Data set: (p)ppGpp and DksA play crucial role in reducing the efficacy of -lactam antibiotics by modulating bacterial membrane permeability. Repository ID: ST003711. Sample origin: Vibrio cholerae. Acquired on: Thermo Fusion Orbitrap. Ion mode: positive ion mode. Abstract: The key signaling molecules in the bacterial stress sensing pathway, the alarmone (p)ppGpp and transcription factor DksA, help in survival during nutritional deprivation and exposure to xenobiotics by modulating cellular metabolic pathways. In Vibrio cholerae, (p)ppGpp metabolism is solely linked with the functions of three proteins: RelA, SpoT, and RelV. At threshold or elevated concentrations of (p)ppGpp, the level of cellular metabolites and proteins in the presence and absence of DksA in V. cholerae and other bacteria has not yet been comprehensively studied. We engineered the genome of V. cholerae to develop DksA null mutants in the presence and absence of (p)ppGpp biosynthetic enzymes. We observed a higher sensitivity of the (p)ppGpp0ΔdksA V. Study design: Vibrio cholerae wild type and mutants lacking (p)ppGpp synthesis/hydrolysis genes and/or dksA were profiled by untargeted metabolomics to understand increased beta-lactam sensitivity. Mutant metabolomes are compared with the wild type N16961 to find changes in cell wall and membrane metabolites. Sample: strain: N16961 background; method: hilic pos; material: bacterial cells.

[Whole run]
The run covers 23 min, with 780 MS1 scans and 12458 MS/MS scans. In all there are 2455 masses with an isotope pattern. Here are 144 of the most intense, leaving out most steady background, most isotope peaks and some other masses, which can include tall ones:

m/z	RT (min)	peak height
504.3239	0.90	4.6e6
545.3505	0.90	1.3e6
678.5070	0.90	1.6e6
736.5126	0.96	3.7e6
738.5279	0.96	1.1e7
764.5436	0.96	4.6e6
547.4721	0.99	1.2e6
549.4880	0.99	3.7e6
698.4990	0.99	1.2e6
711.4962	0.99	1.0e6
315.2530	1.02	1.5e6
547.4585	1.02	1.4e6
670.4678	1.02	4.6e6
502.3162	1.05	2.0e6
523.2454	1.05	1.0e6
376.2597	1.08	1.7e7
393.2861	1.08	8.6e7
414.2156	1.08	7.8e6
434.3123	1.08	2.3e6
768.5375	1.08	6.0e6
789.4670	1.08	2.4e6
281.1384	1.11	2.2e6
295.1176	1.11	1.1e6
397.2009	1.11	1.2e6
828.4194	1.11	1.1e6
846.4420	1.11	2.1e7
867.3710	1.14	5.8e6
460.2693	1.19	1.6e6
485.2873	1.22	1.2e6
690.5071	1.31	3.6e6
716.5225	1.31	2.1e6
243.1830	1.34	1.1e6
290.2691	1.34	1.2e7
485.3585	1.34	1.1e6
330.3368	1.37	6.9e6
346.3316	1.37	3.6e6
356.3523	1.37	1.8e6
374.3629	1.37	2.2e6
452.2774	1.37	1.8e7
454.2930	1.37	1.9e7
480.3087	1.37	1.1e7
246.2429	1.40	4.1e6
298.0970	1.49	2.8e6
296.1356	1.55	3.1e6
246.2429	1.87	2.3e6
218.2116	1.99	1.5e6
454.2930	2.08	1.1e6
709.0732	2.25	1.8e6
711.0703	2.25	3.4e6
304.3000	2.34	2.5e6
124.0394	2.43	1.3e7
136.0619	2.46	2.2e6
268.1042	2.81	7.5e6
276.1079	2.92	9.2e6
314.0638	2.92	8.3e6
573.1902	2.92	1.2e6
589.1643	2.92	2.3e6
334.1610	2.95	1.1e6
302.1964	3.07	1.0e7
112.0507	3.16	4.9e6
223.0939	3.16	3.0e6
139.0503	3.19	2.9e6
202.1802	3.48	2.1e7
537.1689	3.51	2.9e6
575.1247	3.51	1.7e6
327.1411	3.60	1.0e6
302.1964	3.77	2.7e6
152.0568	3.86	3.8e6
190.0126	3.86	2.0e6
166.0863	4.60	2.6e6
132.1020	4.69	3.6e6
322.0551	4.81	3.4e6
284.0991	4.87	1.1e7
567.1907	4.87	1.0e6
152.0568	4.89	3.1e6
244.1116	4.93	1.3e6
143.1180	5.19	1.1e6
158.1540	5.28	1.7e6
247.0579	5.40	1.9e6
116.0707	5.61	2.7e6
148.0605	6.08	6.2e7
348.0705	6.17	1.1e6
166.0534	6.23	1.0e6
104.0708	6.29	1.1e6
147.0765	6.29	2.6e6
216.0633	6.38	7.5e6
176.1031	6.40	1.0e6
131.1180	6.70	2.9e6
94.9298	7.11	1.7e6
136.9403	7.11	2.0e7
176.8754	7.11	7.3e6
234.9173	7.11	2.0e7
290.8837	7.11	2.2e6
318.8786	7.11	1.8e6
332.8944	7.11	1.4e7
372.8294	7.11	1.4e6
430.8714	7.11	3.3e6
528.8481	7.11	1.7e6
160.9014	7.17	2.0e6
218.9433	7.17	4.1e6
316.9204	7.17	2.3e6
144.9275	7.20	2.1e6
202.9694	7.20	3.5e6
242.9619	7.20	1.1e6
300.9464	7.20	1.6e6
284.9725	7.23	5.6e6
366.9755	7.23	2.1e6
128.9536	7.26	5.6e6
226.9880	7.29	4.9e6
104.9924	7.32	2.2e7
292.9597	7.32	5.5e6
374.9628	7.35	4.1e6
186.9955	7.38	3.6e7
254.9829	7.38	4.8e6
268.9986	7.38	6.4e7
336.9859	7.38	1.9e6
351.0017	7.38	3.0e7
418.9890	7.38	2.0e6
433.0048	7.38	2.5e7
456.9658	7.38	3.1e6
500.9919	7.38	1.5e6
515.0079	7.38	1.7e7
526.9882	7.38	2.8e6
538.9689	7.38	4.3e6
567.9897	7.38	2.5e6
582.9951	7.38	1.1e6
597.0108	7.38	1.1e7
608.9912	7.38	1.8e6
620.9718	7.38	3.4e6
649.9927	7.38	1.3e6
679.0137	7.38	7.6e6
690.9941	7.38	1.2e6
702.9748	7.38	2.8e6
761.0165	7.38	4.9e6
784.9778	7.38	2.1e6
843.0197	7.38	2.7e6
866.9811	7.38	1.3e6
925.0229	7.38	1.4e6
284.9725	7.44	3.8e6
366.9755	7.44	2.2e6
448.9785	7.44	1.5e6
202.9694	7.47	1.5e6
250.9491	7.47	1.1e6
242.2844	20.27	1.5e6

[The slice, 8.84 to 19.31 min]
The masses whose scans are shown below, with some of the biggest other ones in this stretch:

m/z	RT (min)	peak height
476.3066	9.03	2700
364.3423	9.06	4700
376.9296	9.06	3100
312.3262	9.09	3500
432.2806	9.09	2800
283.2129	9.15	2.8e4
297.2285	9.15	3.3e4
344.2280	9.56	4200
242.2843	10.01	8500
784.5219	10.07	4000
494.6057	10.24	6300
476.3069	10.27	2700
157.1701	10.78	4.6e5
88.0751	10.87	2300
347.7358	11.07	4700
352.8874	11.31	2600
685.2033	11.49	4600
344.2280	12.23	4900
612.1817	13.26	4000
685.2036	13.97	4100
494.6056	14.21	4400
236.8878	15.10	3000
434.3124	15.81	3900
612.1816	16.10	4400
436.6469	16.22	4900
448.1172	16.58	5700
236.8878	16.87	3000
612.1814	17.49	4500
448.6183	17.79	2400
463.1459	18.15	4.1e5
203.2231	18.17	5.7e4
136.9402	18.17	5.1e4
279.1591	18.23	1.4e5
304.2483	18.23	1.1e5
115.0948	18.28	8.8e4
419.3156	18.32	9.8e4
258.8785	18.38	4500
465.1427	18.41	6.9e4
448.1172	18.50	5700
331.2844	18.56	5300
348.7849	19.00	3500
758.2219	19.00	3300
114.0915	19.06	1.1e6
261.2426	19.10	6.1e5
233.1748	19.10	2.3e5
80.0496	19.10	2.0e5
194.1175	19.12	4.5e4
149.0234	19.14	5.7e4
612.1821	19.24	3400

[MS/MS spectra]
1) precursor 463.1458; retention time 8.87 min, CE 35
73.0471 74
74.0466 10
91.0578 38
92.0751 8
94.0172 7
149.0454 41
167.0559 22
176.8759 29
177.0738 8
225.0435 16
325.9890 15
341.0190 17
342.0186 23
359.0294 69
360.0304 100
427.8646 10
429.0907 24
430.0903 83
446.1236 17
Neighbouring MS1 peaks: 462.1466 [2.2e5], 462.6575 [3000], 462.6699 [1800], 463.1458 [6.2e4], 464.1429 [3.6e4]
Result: Likely siloxane background ion. (p = 0.95)

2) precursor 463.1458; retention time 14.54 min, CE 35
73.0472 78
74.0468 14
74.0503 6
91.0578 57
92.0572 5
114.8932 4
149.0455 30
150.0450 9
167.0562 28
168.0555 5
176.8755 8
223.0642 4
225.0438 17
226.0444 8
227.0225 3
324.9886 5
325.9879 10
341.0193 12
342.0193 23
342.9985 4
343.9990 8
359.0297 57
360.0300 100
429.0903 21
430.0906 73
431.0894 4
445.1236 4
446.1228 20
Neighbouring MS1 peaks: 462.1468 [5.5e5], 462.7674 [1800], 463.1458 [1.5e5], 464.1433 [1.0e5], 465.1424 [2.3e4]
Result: Likely siloxane background ion. (p = 0.95)

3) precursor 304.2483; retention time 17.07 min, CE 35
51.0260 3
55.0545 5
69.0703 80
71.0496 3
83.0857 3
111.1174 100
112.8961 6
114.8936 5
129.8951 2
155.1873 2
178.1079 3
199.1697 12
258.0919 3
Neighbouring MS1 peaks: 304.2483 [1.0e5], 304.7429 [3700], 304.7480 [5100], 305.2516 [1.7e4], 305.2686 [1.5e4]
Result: Ion formula C16H34NO4+; adduct and structure open. (p = 1.00).
Peak assignments:
- 55.0545 C4H7+
- 69.0703 C5H9+
- 111.1174 C8H15+
- 199.1697 C12H23O2+

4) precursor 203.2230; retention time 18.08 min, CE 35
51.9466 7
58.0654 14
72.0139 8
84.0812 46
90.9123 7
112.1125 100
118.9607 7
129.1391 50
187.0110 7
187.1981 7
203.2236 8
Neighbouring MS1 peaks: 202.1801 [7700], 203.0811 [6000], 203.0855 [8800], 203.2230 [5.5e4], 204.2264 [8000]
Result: Ion formula C10H27N4+; adduct and structure open. A better scan would help confirm this. (p = 0.98).
Peak assignments:
- 58.0654 C3H8N+
- 84.0812 C5H10N+
- 129.1391 C7H17N2+
- 203.2236 C10H27N4+ (precursor)

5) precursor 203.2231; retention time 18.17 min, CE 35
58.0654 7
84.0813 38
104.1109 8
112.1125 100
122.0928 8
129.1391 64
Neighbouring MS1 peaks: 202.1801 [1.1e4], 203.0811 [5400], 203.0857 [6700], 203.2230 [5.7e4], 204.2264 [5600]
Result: Best structure, with high confidence: Spermine, NCCCNCCCCNCCCN (C10H26N4, [M+H]+). (p = 0.92). Class: Organonitrogen compounds.
Candidates for C10H26N4 [M+H]+, with the chance of each:
- 92% Spermine, NCCCNCCCCNCCCN
- 8% other
Peak assignments:
- 58.0654 C3H8N+
- 84.0813 C5H10N+
- 129.1391 C7H17N2+

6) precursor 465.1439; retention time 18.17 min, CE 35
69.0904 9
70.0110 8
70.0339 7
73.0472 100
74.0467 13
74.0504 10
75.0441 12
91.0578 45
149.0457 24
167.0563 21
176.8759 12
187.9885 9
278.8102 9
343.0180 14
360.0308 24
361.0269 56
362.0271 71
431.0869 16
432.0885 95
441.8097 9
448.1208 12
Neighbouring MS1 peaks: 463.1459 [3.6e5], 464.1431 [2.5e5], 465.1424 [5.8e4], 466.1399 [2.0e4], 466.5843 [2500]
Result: Likely metal adduct ion. (p = 0.81)

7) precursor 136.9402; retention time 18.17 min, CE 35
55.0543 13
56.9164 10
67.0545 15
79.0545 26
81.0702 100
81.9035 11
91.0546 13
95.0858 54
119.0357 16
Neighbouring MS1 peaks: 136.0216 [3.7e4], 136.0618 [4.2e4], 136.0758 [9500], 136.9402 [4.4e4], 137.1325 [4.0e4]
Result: No formula scored well. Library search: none. The spectrum may be mixed.

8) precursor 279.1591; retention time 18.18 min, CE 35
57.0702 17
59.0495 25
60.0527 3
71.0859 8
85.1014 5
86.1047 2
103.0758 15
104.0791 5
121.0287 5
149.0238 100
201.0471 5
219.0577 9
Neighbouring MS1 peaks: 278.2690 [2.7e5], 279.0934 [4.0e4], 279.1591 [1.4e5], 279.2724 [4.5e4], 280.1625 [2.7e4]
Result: Ion C16H23O4+, likely [M+H]+ of C16H22O4; structure open. (p = 0.87).
Peak assignments:
- 57.0702 C4H9+
- 59.0495 C3H7O+
- 71.0859 C5H11+
- 85.1014 C6H13+
- 103.0758 C5H11O2+
- 121.0287 C7H5O2+
- 149.0238 C8H5O3+

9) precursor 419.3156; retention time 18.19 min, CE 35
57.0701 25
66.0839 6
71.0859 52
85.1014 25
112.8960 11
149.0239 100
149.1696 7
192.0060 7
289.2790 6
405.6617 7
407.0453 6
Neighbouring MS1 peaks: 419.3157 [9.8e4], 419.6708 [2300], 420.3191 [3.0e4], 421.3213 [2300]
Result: Tentative formulas, best first: C26H43O4+, score 0.81. Top candidate: [M+H]+ of C26H42O4. Under C26H43O4+: assigned product ions: 149.0239 C8H5O3+, 85.1014 C6H13+, 71.0859 C5H11+, 57.0701 C4H9+. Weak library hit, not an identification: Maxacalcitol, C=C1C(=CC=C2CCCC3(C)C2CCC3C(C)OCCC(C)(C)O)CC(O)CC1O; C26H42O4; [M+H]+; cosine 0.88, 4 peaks.

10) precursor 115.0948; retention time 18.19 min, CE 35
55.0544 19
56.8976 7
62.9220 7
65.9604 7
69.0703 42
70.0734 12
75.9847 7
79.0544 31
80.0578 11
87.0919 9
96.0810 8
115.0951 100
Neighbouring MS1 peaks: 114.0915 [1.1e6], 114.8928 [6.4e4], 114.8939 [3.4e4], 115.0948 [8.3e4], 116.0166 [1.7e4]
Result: Tentatively Caprolactam, OC1=NCCCCC1 (C6H11NO, [M+H]+). What was isolated is the M+1 isotope of that ion. (p = 0.68) The spectrum may be mixed.

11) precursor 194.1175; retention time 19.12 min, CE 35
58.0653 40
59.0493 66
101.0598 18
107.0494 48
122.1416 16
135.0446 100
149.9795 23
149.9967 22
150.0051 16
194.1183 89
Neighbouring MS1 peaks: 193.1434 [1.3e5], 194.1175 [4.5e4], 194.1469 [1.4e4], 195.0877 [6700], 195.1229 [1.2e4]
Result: Ion formula C11H16NO2+; adduct and structure open. (p = 1.00).
Candidates for C11H16NO2 [M]+, with the chance of each:
- 22% (4-carboxyphenyl)methyl-trimethylazanium, C[N+](C)(C)Cc1ccc(C(=O)O)cc1
- 78% other
Peak assignments:
- 58.0653 C3H8N+
- 59.0493 C3H7O+
- 101.0598 C5H9O2+
- 107.0494 C7H7O+
- 135.0446 C8H7O2+
- 194.1183 C11H16NO2+ (precursor)

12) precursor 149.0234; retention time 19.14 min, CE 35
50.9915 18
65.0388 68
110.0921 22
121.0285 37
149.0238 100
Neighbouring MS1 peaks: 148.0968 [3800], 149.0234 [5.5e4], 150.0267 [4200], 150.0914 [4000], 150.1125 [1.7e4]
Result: Ion formula C8H5O3+; adduct and structure open. (p = 1.00).
Peak assignments:
- 65.0388 C5H5+
- 121.0285 C7H5O2+
- 149.0238 C8H5O3+ (precursor)

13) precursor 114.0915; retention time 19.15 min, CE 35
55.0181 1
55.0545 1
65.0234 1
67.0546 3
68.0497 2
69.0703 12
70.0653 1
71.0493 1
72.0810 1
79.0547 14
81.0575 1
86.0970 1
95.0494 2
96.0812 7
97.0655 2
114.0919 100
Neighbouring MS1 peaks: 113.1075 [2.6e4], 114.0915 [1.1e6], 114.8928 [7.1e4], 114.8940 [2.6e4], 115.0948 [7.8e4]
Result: Ion formula C6H12NO+; adduct and structure open. (p = 1.00).
Peak assignments:
- 55.0181 C3H3O+
- 55.0545 C4H7+
- 67.0546 C5H7+
- 68.0497 C4H6N+
- 69.0703 C5H9+
- 70.0653 C4H8N+
- 71.0493 C4H7O+
- 72.0810 C4H10N+
- 79.0547 C6H7+
- 86.0970 C5H12N+
- 96.0812 C6H10N+
- 97.0655 C6H9O+
- 114.0919 C6H12NO+ (precursor)

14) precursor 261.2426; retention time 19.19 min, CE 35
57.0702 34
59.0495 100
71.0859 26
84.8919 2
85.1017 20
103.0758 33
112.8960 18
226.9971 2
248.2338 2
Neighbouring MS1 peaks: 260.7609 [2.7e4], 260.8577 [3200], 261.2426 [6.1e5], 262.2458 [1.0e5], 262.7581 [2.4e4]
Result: Ion C15H33O3+, likely [M+H]+ of C15H32O3; structure open. (p = 0.97). Class: Organooxygen compounds.
Candidates for C15H32O3 [M+H]+, with the chance of each:
- 45% 1-[2-(2-methoxyethoxy)ethoxy]decane, CCCCCCCCCCOCCOCCOC
- 55% other
Peak assignments:
- 57.0702 C4H9+
- 59.0495 C3H7O+
- 71.0859 C5H11+
- 85.1017 C6H13+
- 103.0758 C5H11O2+

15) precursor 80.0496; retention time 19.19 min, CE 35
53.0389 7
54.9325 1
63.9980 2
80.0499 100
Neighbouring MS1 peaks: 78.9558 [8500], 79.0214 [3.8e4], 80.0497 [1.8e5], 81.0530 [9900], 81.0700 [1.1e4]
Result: Ion formula C5H6N+; adduct and structure open. May be an in-source fragment. (p = 0.97).
Peak assignments:
- 53.0389 C4H5+
- 80.0499 C5H6N+ (precursor)

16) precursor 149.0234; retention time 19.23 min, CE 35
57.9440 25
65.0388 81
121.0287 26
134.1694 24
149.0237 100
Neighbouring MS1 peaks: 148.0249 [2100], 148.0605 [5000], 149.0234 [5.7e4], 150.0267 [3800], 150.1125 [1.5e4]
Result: Ion formula C8H5O3+; adduct and structure open. May be an in-source fragment. (p = 1.00).
Peak assignments:
- 65.0388 C5H5+
- 121.0287 C7H5O2+
- 149.0237 C8H5O3+ (precursor)

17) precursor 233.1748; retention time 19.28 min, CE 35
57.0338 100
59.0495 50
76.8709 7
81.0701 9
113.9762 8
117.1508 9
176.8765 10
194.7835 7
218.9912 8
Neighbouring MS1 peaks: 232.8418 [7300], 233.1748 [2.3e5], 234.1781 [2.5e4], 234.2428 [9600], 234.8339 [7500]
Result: Ion formula C12H25O4+; adduct and structure open. (p = 0.98).
Candidates, with the chance of each:
- 5% C=CCOCC(C)OCC(C)OCC(C)O as [M+H]+
- 5% Tetrapropylene glycol, CC(O)COC(C)COC(C)COC(C)CO as [M+H-H2O]+
- 90% other
Peak assignments:
- 57.0338 C3H5O+
- 59.0495 C3H7O+
- 81.0701 C6H9+

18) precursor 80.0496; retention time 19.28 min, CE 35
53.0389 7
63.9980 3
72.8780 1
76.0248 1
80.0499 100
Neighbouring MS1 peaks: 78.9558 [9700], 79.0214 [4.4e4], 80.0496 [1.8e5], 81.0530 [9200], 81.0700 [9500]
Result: Ion formula C5H6N+; adduct and structure open. (p = 0.99).
Peak assignments:
- 53.0389 C4H5+
- 80.0499 C5H6N+ (precursor)

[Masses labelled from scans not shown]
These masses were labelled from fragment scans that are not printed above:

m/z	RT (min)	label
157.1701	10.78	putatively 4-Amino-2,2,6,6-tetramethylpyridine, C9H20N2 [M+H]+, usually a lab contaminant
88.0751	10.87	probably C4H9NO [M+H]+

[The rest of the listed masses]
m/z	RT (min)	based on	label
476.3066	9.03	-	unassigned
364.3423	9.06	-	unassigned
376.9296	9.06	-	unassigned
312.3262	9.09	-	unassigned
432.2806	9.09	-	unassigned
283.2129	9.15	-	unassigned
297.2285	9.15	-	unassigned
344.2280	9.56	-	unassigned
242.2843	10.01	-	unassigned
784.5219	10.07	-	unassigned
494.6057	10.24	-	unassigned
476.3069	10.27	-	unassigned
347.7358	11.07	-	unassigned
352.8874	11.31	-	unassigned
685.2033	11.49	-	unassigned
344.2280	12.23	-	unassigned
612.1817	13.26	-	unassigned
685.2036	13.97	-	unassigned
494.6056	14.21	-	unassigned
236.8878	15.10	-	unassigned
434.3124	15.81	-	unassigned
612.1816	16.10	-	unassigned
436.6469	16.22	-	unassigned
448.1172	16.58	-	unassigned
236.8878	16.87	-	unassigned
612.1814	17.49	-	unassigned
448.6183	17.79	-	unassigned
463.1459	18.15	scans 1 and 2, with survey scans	probably an isotope peak of 462.1469
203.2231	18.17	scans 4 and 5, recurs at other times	Spermine, C10H26N4 [M+H]+ (perhaps background, or a peak's tail)
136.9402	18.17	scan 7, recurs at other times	unassigned (perhaps background, or a peak's tail)
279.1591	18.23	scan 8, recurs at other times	probably C16H22O4 [M+H]+ (perhaps background, or a peak's tail)
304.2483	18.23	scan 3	C16H34NO4+
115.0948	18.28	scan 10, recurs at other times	perhaps an isotope peak of C6H12NO+ (perhaps background, or a peak's tail)
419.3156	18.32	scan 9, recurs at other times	unassigned (perhaps background, or a peak's tail)
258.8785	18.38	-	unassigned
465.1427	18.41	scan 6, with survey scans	probably an isotope peak of 462.1469
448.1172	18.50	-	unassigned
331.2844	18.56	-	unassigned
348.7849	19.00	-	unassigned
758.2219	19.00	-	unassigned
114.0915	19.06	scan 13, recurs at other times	C6H12NO+ (perhaps background, or a peak's tail)
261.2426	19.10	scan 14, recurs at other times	probably C15H32O3 [M+H]+ (perhaps background, or a peak's tail)
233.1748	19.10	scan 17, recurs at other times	C12H25O4+ (perhaps background, or a peak's tail)
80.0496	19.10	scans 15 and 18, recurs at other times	C5H6N+ (perhaps background, or a peak's tail)
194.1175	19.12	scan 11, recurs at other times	C11H16NO2+ (perhaps background, or a peak's tail)
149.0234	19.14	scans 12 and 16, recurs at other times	C8H5O3+ (perhaps background, or a peak's tail)
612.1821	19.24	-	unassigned